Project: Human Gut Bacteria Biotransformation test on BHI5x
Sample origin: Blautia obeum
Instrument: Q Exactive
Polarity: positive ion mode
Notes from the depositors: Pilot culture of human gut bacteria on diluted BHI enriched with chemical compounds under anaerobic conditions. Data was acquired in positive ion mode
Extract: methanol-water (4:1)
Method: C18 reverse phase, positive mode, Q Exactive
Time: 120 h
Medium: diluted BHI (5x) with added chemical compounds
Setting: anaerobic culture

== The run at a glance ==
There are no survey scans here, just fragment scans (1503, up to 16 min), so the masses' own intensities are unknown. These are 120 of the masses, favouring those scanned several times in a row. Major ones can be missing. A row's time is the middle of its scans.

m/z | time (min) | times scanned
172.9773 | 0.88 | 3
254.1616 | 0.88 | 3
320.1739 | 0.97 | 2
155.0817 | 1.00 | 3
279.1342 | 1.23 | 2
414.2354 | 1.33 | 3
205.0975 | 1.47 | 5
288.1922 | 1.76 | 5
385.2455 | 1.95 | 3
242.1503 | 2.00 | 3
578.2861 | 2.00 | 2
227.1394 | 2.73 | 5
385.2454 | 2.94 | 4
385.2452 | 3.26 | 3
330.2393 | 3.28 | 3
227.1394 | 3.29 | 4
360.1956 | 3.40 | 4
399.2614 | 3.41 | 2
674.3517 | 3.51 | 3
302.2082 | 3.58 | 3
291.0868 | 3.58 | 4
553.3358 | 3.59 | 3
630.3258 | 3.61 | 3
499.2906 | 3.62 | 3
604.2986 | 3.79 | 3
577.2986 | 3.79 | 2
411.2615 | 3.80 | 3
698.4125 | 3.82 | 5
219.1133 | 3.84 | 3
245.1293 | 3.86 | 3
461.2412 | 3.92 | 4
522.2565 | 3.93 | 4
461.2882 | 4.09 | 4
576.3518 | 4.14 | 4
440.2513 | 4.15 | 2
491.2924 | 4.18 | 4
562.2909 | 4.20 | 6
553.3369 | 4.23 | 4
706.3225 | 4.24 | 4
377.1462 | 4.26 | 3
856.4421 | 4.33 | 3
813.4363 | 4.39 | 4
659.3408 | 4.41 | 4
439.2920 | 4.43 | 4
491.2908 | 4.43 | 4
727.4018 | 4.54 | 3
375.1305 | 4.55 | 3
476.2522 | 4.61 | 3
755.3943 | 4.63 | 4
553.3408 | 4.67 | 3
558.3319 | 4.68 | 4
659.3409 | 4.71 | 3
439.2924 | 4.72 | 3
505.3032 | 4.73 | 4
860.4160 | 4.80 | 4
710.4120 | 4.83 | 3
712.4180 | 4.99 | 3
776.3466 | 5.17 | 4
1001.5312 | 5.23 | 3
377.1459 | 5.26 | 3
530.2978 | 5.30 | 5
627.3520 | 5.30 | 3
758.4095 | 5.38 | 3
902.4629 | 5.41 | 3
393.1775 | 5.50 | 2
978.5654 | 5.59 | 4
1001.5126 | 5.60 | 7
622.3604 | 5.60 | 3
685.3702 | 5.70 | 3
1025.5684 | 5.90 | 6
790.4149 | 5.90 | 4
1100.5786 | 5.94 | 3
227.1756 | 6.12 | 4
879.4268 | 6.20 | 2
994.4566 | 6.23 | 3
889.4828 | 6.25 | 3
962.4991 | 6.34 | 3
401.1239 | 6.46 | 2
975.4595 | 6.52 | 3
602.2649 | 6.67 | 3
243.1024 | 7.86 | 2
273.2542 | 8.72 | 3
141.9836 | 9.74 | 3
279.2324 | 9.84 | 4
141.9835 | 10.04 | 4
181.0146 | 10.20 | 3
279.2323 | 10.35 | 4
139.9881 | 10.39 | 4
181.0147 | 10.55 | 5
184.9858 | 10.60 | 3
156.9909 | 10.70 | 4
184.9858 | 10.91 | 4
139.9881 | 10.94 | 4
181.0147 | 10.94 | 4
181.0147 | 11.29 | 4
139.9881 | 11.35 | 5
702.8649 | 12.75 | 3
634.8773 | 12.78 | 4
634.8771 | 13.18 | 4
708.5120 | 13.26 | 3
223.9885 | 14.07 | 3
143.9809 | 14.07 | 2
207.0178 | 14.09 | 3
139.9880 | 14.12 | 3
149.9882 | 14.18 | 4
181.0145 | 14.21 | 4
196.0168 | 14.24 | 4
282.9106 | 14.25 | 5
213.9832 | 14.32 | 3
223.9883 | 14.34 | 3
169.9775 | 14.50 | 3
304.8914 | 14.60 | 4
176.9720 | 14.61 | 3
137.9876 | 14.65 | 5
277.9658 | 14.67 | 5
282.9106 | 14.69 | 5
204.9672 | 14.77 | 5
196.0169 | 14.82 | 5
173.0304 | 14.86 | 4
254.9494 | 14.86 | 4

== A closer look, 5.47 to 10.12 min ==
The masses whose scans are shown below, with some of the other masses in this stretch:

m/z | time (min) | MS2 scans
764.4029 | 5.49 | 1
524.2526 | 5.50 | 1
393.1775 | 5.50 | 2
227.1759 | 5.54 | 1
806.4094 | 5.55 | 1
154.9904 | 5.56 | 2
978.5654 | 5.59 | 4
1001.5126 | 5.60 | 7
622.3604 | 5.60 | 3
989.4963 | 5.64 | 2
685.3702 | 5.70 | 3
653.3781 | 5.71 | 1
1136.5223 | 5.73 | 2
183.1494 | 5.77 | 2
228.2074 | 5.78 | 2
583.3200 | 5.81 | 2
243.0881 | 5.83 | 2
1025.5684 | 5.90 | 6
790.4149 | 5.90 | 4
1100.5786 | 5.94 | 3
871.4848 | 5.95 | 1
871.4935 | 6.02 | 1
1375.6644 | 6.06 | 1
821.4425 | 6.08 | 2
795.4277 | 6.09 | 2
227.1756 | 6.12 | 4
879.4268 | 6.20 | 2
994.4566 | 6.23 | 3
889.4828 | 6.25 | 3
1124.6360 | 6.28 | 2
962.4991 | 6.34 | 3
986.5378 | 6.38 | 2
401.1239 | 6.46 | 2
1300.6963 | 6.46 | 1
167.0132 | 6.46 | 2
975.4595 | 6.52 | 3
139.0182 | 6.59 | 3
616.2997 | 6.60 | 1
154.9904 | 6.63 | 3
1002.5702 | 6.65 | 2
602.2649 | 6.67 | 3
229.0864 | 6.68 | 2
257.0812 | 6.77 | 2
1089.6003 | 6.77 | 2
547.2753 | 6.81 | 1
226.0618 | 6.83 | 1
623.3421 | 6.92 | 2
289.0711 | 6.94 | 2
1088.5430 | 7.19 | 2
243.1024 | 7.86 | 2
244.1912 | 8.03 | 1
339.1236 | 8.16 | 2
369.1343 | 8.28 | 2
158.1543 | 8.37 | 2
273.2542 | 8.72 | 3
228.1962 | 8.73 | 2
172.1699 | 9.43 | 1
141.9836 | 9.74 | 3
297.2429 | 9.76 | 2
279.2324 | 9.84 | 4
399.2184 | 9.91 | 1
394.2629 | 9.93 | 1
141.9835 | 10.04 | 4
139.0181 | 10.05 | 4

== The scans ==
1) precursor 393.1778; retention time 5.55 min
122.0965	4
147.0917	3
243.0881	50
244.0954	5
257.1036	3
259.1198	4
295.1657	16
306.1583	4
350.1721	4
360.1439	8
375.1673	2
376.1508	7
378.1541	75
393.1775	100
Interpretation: Likely Cc1cc2c(cc1C)N(CC(O)C(O)C(O)CO)c1[nH]c(=O)[nH]c(=O)c1N2C (C18H24N4O6, [M+H]+). Confidence 0.72.
Structure candidates for C18H24N4O6 [M+H]+, most likely first: Cc1cc2c(cc1C)N(CC(O)C(O)C(O)CO)c1[nH]c(=O)[nH]c(=O)c1N2C: 72%; other: 28%
Assigned peaks: 393.1775: C18H25N4O6+ (precursor); 378.1541: C17H22N4O6+•; 376.1508: C18H22N3O6+ (NH3 lost); 360.1439: C17H20N4O5+•; 350.1721: C17H24N3O5+ (HNCO lost); 295.1657: C15H23N2O4+ (C3H2N2O2 lost); 259.1198: C13H15N4O2+ (piece *N1c2cc(C)c(C)cc2N(C)c2c1[nH]c(=O)[nH]c2=O); 257.1036: C13H13N4O2+ (piece *N1c2cc(C)c(C)cc2N(C)c2c1[nH]c(=O)[nH]c2=O); 243.0881: C12H11N4O2+; 147.0917: C9H11N2+; 122.0965: C8H12N+

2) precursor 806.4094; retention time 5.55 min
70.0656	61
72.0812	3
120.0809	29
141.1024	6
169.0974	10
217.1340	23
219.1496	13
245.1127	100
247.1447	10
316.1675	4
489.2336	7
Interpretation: [M+H]+ of C41H55N7O10; probably CC(NC(=O)C(NC(=O)C(N)Cc1ccccc1)C(C)C)C(=O)N1CCCC1C(=O)NC(Cc1ccccc1)C(=O)N1CCCC1C(=O)NC(CCC(=O)O)C(=O)O or a near isomer. Confidence 0.74. Likely class: Carboxylic acids and derivatives.
Assigned peaks: 247.1447: C14H19N2O2+; 245.1127: C10H17N2O5+; 219.1496: C13H19N2O+; 217.1340: C13H17N2O+; 169.0974: C8H13N2O2+; 141.1024: C7H13N2O+; 120.0809: C8H10N+; 70.0656: C4H8N+

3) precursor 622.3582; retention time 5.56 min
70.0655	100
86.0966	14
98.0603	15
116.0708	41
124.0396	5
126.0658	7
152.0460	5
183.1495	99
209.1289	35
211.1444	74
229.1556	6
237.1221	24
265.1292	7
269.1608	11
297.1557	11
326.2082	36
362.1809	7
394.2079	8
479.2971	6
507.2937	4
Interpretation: Small ions: 152.0460 C6H6N3O2+, 126.0658 C5H8N3O+, 116.0708 C5H10NO2+, 98.0603 C5H8NO+, 86.0966 C5H12N+, 70.0655 C4H8N+. Commonly read as 70.0655 (proline immonium), though other structures fit. Formula: undetermined. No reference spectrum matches.

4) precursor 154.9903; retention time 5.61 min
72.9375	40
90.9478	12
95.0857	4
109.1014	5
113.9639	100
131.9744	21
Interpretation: Likely inorganic or metal-containing ion. Confidence 0.80.

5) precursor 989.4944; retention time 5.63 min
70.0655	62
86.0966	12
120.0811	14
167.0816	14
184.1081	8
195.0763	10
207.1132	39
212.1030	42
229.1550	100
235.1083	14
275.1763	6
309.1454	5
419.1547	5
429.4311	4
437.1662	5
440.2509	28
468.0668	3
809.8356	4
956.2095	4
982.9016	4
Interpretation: Best ion formula, uncertain: C45H69N10O15+. Confidence 0.81.
Assigned peaks: 275.1763: C16H23N2O2+; 235.1083: C12H15N2O3+; 229.1550: C11H21N2O3+; 212.1030: C9H14N3O3+; 207.1132: C11H15N2O2+; 195.0763: C9H11N2O3+; 184.1081: C8H14N3O2+; 167.0816: C8H11N2O2+; 120.0811: C8H10N+; 86.0966: C5H12N+; 70.0655: C4H8N+

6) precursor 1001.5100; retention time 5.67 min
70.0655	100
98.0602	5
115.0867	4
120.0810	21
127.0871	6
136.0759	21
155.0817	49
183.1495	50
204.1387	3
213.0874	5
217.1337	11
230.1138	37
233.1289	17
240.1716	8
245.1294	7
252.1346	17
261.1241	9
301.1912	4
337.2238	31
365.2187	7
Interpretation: Tentatively CCC(C)C(NC(=O)C1CCCN1C(=O)CNC(=O)C1CCCN1C(=O)C(Cc1ccccc1)NC(=O)C1CCCN1C(=O)C(N)Cc1ccc(O)cc1)C(=O)N1CCCC1C(=O)NC(CC(N)=O)C(=O)O or a related isomer (C50H68N10O12, [M+H]+). Confidence 0.51.
Structure candidates for C50H68N10O12 [M+H]+, most likely first: CCC(C)C(NC(=O)C1CCCN1C(=O)CNC(=O)C1CCCN1C(=O)C(Cc1ccccc1)NC(=O)C1CCCN1C(=O)C(N)Cc1ccc(O)cc1)C(=O)N1CCCC1C(=O)NC(CC(N)=O)C(=O)O: 41%; other: 59%
Assigned peaks: 337.2238: C17H29N4O3+; 261.1241: C14H17N2O3+; 252.1346: C12H18N3O3+; 245.1294: C14H17N2O2+; 240.1716: C12H22N3O2+; 233.1289: C13H17N2O2+; 230.1138: C9H16N3O4+; 217.1337: C13H17N2O+; 213.0874: C9H13N2O4+; 183.1495: C10H19N2O+; 155.0817: C7H11N2O2+; 136.0759: C8H10NO+; 127.0871: C6H11N2O+; 120.0810: C8H10N+; 115.0867: C5H11N2O+; 98.0602: C5H8NO+; 70.0655: C4H8N+

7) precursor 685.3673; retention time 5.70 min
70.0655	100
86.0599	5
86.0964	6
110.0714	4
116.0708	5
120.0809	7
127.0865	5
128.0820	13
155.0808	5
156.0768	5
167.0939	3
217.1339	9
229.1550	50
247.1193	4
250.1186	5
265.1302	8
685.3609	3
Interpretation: Best ion formula, uncertain: C33H49N8O8+. Confidence 0.62.
Assigned peaks: 685.3609: C33H49N8O8+ (precursor); 265.1302: C12H17N4O3+; 250.1186: C12H16N3O3+; 247.1193: C12H15N4O2+; 229.1550: C11H21N2O3+; 217.1339: C13H17N2O+; 156.0768: C6H10N3O2+; 155.0808: C7H11N2O2+; 128.0820: C5H10N3O+; 127.0865: C6H11N2O+; 120.0809: C8H10N+; 116.0708: C5H10NO2+; 86.0964: C5H12N+; 86.0599: C4H8NO+; 70.0655: C4H8N+

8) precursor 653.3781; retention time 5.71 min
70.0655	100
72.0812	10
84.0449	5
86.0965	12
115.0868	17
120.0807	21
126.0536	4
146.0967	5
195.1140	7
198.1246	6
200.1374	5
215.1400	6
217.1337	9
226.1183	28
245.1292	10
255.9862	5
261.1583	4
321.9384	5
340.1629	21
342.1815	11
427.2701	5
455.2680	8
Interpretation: Small ions: 146.0967 C10H12N+, 120.0807 C8H10N+, 115.0868 C5H11N2O+, 86.0965 C5H12N+, 72.0812 C4H10N+, 70.0655 C4H8N+. Commonly read as 120.0807 (phenylalanine immonium), 70.0655 (proline immonium), though other structures fit. Ranked ion formulas (unconfirmed): C35H54N2NaO8+, score 0.14. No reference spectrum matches.

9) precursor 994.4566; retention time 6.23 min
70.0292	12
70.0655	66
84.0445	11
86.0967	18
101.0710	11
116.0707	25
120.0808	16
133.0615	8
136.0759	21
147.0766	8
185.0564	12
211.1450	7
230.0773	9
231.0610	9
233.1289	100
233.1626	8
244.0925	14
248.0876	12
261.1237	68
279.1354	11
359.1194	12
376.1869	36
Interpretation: Small ions: 147.0766 C5H11N2O3+, 136.0759 C8H10NO+, 120.0808 C8H10N+, 116.0707 C5H10NO2+, 101.0710 C4H9N2O+, 86.0967 C5H12N+, 84.0445 C4H6NO+, 70.0655 C4H8N+, 70.0292 C3H4NO+. Commonly read as 136.0759 (tyrosine immonium), 120.0808 (phenylalanine immonium), 86.0967 (leucine or isoleucine immonium), though other structures fit. Formula: undetermined. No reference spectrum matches.

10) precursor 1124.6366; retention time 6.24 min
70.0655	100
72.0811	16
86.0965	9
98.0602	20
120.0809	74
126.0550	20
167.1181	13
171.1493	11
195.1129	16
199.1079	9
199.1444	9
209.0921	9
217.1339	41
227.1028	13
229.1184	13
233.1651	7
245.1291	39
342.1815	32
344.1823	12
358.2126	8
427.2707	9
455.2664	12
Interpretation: Small ions: 171.1493 C9H19N2O+, 167.1181 C9H15N2O+, 126.0550 C6H8NO2+, 120.0809 C8H10N+, 98.0602 C5H8NO+, 86.0965 C5H12N+, 72.0811 C4H10N+, 70.0655 C4H8N+. Commonly read as 120.0809 (phenylalanine immonium), 70.0655 (proline immonium), though other structures fit. Formula: undetermined. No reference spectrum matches.

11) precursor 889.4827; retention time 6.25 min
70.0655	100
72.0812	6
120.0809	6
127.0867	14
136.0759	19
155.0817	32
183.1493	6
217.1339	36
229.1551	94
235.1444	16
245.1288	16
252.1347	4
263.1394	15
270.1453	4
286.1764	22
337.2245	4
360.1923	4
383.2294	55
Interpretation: Tentatively CCC(C)C(NC(=O)C1CCCN1C(=O)CNC(=O)C1CCCN1C(=O)C(Cc1ccccc1)NC(=O)C1CCCN1C(=O)C(Cc1ccc(O)cc1)NC(=O)C(N)C(C)C)C(=O)O or a related isomer (C46H64N8O10, [M+H]+). Confidence 0.52. Likely class: Carboxylic acids and derivatives.
Structure candidates for C46H64N8O10 [M+H]+, most likely first: CCC(C)C(NC(=O)C1CCCN1C(=O)CNC(=O)C1CCCN1C(=O)C(Cc1ccccc1)NC(=O)C1CCCN1C(=O)C(Cc1ccc(O)cc1)NC(=O)C(N)C(C)C)C(=O)O: 23%; CCC(C)C(NC(=O)C1CCCN1C(=O)CNC(=O)C1CCCN1C(=O)C(Cc1ccccc1)NC(=O)C1CCCN1C(=O)C(NC(=O)C(N)Cc1ccc(O)cc1)C(C)C)C(=O)O (in silico): 3%; other: 74%
Assigned peaks: 337.2245: C17H29N4O3+; 286.1764: C13H24N3O4+; 263.1394: C14H19N2O3+; 245.1288: C14H17N2O2+; 235.1444: C13H19N2O2+; 229.1551: C11H21N2O3+; 217.1339: C13H17N2O+; 183.1493: C10H19N2O+; 155.0817: C7H11N2O2+; 136.0759: C8H10NO+; 127.0867: C6H11N2O+; 120.0809: C8H10N+; 72.0812: C4H10N+; 70.0655: C4H8N+

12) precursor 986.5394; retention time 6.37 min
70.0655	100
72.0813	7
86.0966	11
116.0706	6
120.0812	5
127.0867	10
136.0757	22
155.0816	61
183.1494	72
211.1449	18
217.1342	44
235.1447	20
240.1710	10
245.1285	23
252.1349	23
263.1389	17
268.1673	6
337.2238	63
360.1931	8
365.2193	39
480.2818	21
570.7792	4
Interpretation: Tentatively CCC(C)C(NC(=O)C1CCCN1C(=O)CNC(=O)C1CCCN1C(=O)C(Cc1ccccc1)NC(=O)C1CCCN1C(=O)C(Cc1ccc(O)cc1)NC(=O)C(N)C(C)C)C(=O)N1CCCC1C(=O)O or a related isomer (C51H71N9O11, [M+H]+). Confidence 0.52.
Structure candidates for C51H71N9O11 [M+H]+, most likely first: CCC(C)C(NC(=O)C1CCCN1C(=O)CNC(=O)C1CCCN1C(=O)C(Cc1ccccc1)NC(=O)C1CCCN1C(=O)C(Cc1ccc(O)cc1)NC(=O)C(N)C(C)C)C(=O)N1CCCC1C(=O)O: 35%; other: 65%
Assigned peaks: 337.2238: C17H29N4O3+; 263.1389: C14H19N2O3+; 252.1349: C12H18N3O3+; 245.1285: C14H17N2O2+; 240.1710: C12H22N3O2+; 235.1447: C13H19N2O2+; 217.1342: C13H17N2O+; 211.1449: C11H19N2O2+; 183.1494: C10H19N2O+; 155.0816: C7H11N2O2+; 136.0757: C8H10NO+; 127.0867: C6H11N2O+; 120.0812: C8H10N+; 116.0706: C5H10NO2+; 86.0966: C5H12N+; 72.0813: C4H10N+; 70.0655: C4H8N+

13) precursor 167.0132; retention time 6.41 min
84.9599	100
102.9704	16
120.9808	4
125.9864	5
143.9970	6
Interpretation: Likely inorganic or metal-containing ion. Confidence 0.80.

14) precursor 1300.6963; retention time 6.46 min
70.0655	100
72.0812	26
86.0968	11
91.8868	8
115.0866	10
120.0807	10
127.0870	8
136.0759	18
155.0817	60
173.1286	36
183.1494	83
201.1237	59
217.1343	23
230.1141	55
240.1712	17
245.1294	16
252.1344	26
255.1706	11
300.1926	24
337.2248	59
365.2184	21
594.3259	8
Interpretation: Best ion formula, uncertain: C64H94N13O16+. Confidence 0.59.
Assigned peaks: 337.2248: C17H29N4O3+; 255.1706: C13H23N2O3+; 252.1344: C12H18N3O3+; 245.1294: C14H17N2O2+; 240.1712: C12H22N3O2+; 230.1141: C9H16N3O4+; 217.1343: C13H17N2O+; 201.1237: C9H17N2O3+; 183.1494: C10H19N2O+; 173.1286: C8H17N2O2+; 155.0817: C7H11N2O2+; 136.0759: C8H10NO+; 127.0870: C6H11N2O+; 120.0807: C8H10N+; 115.0866: C5H11N2O+; 86.0968: C5H12N+; 72.0812: C4H10N+; 70.0655: C4H8N+

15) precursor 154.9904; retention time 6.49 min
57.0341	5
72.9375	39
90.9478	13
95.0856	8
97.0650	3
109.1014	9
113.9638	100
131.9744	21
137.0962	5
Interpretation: Likely inorganic or metal-containing ion. Confidence 0.80.

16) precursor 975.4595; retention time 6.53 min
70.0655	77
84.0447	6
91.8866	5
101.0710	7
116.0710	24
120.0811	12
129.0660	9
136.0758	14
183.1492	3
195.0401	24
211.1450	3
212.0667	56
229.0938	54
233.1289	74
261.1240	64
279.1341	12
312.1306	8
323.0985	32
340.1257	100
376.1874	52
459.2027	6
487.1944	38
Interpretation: Best ion formula, uncertain: C47H63N10O13+. Confidence 0.86. Likely class: Polypeptides.
Assigned peaks: 340.1257: C13H18N5O6+; 312.1306: C12H18N5O5+; 279.1341: C14H19N2O4+; 261.1240: C14H17N2O3+; 233.1289: C13H17N2O2+; 229.0938: C8H13N4O4+; 212.0667: C8H10N3O4+; 195.0401: C8H7N2O4+; 136.0758: C8H10NO+; 129.0660: C5H9N2O2+; 120.0811: C8H10N+; 116.0710: C5H10NO2+; 101.0710: C4H9N2O+; 84.0447: C4H6NO+; 70.0655: C4H8N+

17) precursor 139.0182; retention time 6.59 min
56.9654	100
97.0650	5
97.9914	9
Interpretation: Reads as calcium adduct ion (CaC4H7N2O+). Confidence 0.92.

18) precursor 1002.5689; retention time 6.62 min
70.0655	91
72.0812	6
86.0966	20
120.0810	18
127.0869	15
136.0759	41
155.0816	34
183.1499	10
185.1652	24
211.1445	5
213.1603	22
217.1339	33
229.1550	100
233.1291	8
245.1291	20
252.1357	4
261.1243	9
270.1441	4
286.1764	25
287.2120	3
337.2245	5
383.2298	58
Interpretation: Best ion formula, uncertain: C52H76N9O11+. Confidence 0.78.
Assigned peaks: 337.2245: C17H29N4O3+; 286.1764: C13H24N3O4+; 261.1243: C14H17N2O3+; 245.1291: C14H17N2O2+; 233.1291: C13H17N2O2+; 229.1550: C11H21N2O3+; 217.1339: C13H17N2O+; 213.1603: C11H21N2O2+; 211.1445: C11H19N2O2+; 185.1652: C10H21N2O+; 183.1499: C10H19N2O+; 155.0816: C7H11N2O2+; 136.0759: C8H10NO+; 127.0869: C6H11N2O+; 120.0810: C8H10N+; 86.0966: C5H12N+; 72.0812: C4H10N+; 70.0655: C4H8N+

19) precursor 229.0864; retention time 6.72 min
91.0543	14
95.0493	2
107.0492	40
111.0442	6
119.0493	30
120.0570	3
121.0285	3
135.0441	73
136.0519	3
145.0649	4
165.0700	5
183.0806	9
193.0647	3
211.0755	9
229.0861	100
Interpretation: Likely O=C1C=C(C=Cc2ccc(O)cc2)C=C(O)C1 (C14H12O3, [M+H]+). Confidence 0.75. Likely class: Stilbenes.
Structure candidates for C14H12O3 [M+H]+, most likely first: O=C1C=C(C=Cc2ccc(O)cc2)C=C(O)C1: 75%; other: 25%
Assigned peaks: 229.0861: C14H13O3+ (precursor); 211.0755: C14H11O2+ (H2O lost); 183.0806: C13H11O+ (CH2O2 lost); 165.0700: C13H9+ (CH2O2 + H2O lost); 145.0649: C10H9O+ (C4H4O2 lost); 135.0441: C8H7O2+ (piece *C=CC1=CC(=O)CC(O)=C1); 119.0493: C8H7O+ (piece *C=Cc1ccc(O)cc1); 111.0442: C6H7O2+ (piece *C1=CC(=O)CC(O)=C1); 107.0492: C7H7O+; 91.0543: C7H7+ benzyl/tropylium

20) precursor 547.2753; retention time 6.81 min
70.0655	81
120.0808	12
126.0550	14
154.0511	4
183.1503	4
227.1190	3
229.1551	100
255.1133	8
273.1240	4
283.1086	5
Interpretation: Small ions: 126.0550 C6H8NO2+, 120.0808 C8H10N+, 70.0655 C4H8N+. Commonly read as 70.0655 (proline immonium), though other structures fit. Formula: undetermined. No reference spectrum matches.

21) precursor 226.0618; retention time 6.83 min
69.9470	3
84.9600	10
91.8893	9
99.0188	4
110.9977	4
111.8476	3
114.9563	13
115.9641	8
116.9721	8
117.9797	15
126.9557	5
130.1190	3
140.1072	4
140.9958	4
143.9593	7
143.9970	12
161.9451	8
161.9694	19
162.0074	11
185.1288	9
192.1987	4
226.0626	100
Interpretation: Formula: undetermined. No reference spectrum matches.

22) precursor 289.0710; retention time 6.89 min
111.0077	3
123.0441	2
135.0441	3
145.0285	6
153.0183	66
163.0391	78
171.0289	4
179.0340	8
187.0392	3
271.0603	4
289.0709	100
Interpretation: [M+H]+ of C15H12O6; probably Eriodictyol, O=C1CC(c2ccc(O)c(O)c2)Oc2cc(O)cc(O)c21 or a near isomer. Confidence 0.89. Likely class: Linear 1,3-diarylpropanoids.
Structure candidates for C15H12O6 [M+H]+, most likely first: Eriodictyol, O=C1CC(c2ccc(O)c(O)c2)Oc2cc(O)cc(O)c21: 47%; 2',3,4,4',6'-pentahydroxychalcone, O=C(C=Cc1ccc(O)c(O)c1)c1c(O)cc(O)cc1O: 22%; other: 31%
Assigned peaks: 289.0709: C15H13O6+ (precursor); 271.0603: C15H11O5+ (H2O lost); 179.0340: C9H7O4+; 171.0289: C7H7O5+; 163.0391: C9H7O3+; 153.0183: C7H5O4+; 145.0285: C9H5O2+; 135.0441: C8H7O2+

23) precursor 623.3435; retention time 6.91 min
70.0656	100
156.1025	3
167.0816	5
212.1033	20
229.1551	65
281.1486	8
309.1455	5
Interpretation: Best ion formula, uncertain: C29H47N6O9+. Confidence 0.81.
Assigned peaks: 229.1551: C11H21N2O3+; 212.1033: C9H14N3O3+; 167.0816: C8H11N2O2+; 70.0656: C4H8N+

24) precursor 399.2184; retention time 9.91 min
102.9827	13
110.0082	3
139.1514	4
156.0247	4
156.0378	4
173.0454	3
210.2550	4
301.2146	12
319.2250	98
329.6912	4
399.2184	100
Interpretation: Best ion formula, uncertain: C19H36NaO5S+. Confidence 0.58.
Assigned peaks: 399.2184: C19H36NaO5S+ (precursor); 319.2250: C18H32NaO3+ (CH4O2S lost); 102.9827: CH4NaO2S+

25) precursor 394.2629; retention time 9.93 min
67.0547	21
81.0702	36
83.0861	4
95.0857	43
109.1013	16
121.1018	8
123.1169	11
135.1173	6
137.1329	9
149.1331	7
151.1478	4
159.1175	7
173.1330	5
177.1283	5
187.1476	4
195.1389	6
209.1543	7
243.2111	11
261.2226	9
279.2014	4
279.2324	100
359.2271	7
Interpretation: Ion C19H40NO5S+, likely [M+NH4]+ of C19H36O5S; structure open. Confidence 0.88.
Assigned peaks: 279.2324: C18H31O2+; 261.2226: C18H29O+; 243.2111: C18H27+; 209.1543: C13H21O2+; 195.1389: C12H19O2+; 177.1283: C12H17O+; 173.1330: C13H17+; 159.1175: C12H15+; 151.1478: C11H19+; 149.1331: C11H17+; 137.1329: C10H17+; 135.1173: C10H15+; 123.1169: C9H15+; 121.1018: C9H13+; 109.1013: C8H13+; 95.0857: C7H11+; 81.0702: C6H9+; 67.0547: C5H7+

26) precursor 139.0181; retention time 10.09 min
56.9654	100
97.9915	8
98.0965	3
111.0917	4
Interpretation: Reads as calcium adduct ion (CaC4H7N2O+). A better scan would help confirm this. Confidence 0.90.

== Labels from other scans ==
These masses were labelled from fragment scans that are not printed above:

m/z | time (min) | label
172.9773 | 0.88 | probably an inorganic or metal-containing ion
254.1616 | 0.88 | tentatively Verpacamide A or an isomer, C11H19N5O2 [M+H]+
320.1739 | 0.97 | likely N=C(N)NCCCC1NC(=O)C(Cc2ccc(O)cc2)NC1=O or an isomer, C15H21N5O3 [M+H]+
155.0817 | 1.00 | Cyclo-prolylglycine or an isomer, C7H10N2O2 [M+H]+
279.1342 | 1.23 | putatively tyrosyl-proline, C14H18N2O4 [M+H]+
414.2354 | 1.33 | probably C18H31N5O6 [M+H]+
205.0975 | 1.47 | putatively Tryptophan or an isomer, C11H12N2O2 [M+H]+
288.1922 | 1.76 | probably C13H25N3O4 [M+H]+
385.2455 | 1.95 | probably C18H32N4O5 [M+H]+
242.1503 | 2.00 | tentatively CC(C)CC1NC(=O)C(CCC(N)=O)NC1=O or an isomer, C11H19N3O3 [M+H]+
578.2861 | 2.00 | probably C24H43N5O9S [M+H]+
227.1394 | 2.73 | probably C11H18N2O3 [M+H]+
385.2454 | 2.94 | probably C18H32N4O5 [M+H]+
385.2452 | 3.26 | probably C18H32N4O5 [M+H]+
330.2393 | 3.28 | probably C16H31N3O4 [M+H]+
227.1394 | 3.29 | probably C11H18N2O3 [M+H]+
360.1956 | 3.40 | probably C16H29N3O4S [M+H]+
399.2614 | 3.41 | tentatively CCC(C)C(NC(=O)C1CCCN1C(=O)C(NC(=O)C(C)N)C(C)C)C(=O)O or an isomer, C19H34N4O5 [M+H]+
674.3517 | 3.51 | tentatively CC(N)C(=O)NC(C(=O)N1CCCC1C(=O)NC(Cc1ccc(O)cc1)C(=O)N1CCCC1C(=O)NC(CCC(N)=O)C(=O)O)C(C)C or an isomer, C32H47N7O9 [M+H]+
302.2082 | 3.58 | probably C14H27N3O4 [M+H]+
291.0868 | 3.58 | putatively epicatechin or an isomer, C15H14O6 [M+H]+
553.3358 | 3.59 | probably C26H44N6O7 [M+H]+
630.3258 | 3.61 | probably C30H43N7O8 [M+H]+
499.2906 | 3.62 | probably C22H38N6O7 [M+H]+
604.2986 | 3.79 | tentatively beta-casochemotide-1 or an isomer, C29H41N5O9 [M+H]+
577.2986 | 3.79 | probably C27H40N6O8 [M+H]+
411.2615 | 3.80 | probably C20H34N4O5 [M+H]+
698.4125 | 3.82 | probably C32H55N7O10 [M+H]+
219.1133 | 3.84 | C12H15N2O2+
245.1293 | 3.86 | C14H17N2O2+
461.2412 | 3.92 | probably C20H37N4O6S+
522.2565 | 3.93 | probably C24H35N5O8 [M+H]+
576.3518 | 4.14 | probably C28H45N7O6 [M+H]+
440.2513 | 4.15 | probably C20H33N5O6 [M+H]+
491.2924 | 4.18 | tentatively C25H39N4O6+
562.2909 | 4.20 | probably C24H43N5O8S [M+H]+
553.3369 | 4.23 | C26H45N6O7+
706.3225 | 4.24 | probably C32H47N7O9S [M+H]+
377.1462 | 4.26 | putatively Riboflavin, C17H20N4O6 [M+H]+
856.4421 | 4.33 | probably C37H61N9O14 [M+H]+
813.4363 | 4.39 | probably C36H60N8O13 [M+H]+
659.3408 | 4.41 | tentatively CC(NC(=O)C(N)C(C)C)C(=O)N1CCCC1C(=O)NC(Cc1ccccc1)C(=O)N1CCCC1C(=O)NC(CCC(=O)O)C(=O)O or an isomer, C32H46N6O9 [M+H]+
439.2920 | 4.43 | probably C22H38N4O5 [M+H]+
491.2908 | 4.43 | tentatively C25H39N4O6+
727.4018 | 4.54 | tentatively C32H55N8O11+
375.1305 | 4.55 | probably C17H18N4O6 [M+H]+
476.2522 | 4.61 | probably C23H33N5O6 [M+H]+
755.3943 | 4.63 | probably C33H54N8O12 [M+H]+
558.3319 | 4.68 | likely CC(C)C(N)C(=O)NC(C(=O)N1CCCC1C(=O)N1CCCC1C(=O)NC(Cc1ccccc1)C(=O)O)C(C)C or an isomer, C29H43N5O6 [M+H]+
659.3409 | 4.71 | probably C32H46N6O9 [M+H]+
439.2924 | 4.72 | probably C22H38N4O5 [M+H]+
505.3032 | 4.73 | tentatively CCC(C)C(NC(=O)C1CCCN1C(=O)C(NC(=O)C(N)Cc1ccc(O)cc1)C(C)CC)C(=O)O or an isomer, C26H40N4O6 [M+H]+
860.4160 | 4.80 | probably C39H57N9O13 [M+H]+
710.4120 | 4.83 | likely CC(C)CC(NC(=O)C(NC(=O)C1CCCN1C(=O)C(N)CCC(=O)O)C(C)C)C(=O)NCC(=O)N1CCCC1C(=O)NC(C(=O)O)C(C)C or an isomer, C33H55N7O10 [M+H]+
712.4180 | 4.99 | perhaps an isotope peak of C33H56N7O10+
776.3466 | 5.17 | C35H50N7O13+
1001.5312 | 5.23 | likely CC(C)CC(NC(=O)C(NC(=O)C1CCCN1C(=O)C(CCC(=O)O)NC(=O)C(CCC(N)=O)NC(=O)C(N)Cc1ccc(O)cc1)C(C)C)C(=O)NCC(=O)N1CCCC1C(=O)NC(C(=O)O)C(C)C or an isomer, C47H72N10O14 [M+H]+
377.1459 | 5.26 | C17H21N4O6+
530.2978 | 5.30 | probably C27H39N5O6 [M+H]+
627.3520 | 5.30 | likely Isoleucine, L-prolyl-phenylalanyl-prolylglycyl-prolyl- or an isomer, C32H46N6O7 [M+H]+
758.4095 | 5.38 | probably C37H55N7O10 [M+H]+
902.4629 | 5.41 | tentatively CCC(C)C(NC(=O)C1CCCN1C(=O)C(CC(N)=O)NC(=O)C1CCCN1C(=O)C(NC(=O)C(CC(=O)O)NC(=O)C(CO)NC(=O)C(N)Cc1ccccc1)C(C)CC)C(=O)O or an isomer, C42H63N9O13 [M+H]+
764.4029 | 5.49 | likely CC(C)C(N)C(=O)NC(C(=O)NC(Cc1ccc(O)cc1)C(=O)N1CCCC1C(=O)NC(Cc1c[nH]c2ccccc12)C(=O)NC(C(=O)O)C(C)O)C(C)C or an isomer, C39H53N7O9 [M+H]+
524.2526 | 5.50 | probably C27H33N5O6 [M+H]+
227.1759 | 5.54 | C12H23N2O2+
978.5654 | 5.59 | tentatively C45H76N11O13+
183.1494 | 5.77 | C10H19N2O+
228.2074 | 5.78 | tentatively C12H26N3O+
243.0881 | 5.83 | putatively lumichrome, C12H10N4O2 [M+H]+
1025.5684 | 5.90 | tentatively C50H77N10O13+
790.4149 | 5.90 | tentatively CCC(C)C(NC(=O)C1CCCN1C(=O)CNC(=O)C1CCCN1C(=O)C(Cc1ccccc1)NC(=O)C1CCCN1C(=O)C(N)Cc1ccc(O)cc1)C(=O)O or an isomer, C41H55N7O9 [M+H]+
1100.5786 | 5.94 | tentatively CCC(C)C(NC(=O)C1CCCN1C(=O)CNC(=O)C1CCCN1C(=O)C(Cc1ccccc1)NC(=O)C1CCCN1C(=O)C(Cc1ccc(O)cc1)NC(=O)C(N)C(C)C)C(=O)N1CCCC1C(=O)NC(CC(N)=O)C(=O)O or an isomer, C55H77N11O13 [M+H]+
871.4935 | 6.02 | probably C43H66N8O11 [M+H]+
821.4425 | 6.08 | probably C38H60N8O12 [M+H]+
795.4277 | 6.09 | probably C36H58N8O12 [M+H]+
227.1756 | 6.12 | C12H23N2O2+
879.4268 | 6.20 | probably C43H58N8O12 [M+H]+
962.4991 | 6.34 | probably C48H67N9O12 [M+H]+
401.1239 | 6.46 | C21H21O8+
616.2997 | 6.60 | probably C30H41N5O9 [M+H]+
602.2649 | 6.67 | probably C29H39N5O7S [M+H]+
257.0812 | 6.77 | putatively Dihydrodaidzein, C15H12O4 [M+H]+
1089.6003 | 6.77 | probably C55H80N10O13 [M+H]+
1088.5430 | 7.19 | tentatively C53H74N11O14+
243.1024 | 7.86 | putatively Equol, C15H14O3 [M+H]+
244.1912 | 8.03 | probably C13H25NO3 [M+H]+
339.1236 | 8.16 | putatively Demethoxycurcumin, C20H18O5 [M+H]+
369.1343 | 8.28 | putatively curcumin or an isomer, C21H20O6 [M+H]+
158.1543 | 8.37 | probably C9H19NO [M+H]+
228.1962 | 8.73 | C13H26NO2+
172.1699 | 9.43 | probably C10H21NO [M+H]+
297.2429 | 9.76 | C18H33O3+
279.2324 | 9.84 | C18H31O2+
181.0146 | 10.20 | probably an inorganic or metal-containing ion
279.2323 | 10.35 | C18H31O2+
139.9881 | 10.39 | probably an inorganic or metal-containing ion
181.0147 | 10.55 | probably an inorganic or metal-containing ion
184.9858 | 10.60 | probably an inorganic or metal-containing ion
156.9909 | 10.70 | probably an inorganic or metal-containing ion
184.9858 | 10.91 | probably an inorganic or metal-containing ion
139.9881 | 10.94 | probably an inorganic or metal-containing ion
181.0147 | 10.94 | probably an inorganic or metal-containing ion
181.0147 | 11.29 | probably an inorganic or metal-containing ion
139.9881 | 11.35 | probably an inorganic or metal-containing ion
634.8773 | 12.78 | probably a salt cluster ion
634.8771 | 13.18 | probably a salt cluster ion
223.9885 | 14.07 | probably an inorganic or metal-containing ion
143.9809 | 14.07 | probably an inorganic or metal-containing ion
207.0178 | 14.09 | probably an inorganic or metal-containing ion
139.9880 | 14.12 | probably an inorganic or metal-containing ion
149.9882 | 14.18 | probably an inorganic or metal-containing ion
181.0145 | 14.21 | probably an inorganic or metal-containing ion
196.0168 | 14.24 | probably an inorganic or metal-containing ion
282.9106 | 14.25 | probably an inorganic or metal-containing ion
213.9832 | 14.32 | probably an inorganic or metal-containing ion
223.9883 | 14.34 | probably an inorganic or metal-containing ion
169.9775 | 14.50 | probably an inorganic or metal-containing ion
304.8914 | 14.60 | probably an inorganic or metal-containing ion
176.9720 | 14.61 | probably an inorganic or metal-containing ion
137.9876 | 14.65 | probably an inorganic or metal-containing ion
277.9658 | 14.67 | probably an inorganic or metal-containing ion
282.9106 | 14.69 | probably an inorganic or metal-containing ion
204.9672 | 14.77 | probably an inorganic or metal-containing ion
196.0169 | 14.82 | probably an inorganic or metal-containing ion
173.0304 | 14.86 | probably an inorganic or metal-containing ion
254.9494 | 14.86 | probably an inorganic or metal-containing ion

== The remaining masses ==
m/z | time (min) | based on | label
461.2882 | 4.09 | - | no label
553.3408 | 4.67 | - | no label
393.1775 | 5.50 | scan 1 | likely Cc1cc2c(cc1C)N(CC(O)C(O)C(O)CO)c1[nH]c(=O)[nH]c(=O)c1N2C, C18H24N4O6 [M+H]+
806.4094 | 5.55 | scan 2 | likely CC(NC(=O)C(NC(=O)C(N)Cc1ccccc1)C(C)C)C(=O)N1CCCC1C(=O)NC(Cc1ccccc1)C(=O)N1CCCC1C(=O)NC(CCC(=O)O)C(=O)O or an isomer, C41H55N7O10 [M+H]+
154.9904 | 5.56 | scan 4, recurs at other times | probably an inorganic or metal-containing ion (perhaps background, or a peak's tail)
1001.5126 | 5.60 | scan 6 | tentatively CCC(C)C(NC(=O)C1CCCN1C(=O)CNC(=O)C1CCCN1C(=O)C(Cc1ccccc1)NC(=O)C1CCCN1C(=O)C(N)Cc1ccc(O)cc1)C(=O)N1CCCC1C(=O)NC(CC(N)=O)C(=O)O or an isomer, C50H68N10O12 [M+H]+
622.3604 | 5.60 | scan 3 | no label
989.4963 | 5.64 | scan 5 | tentatively C45H69N10O15+
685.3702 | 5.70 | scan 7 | tentatively C33H49N8O8+
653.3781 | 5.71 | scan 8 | no label
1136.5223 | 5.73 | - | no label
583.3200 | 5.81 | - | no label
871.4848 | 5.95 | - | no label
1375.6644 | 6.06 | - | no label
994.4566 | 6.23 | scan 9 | no label
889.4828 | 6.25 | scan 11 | tentatively CCC(C)C(NC(=O)C1CCCN1C(=O)CNC(=O)C1CCCN1C(=O)C(Cc1ccccc1)NC(=O)C1CCCN1C(=O)C(Cc1ccc(O)cc1)NC(=O)C(N)C(C)C)C(=O)O or an isomer, C46H64N8O10 [M+H]+
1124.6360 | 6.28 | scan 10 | no label
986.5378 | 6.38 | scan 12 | tentatively CCC(C)C(NC(=O)C1CCCN1C(=O)CNC(=O)C1CCCN1C(=O)C(Cc1ccccc1)NC(=O)C1CCCN1C(=O)C(Cc1ccc(O)cc1)NC(=O)C(N)C(C)C)C(=O)N1CCCC1C(=O)O or an isomer, C51H71N9O11 [M+H]+
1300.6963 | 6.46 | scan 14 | tentatively C64H94N13O16+
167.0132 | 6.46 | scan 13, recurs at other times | probably an inorganic or metal-containing ion (perhaps background, or a peak's tail)
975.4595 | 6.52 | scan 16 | tentatively C47H63N10O13+
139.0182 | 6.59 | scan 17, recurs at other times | probably a calcium adduct ion (perhaps background, or a peak's tail)
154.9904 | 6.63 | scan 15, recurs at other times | probably an inorganic or metal-containing ion (perhaps background, or a peak's tail)
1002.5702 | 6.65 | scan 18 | tentatively C52H76N9O11+
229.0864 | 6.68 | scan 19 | likely O=C1C=C(C=Cc2ccc(O)cc2)C=C(O)C1, C14H12O3 [M+H]+
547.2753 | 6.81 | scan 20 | no label
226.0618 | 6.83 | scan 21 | no label
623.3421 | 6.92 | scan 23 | tentatively C29H47N6O9+
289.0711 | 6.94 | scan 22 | likely Eriodictyol or an isomer, C15H12O6 [M+H]+
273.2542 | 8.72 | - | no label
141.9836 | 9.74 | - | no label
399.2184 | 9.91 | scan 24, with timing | probably [M+Na]+ of the molecule that gives 394.2629 (C19H36O5S)
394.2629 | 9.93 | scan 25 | probably C19H36O5S [M+NH4]+
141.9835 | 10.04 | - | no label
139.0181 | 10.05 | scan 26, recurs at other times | probably a calcium adduct ion (perhaps background, or a peak's tail)
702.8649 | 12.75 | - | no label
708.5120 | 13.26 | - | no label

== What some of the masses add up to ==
- At 9.93 min, 2 masses probably come from one molecule, C19H36O5S: 394.2629 [M+NH4]+ and 399.2184 [M+Na]+.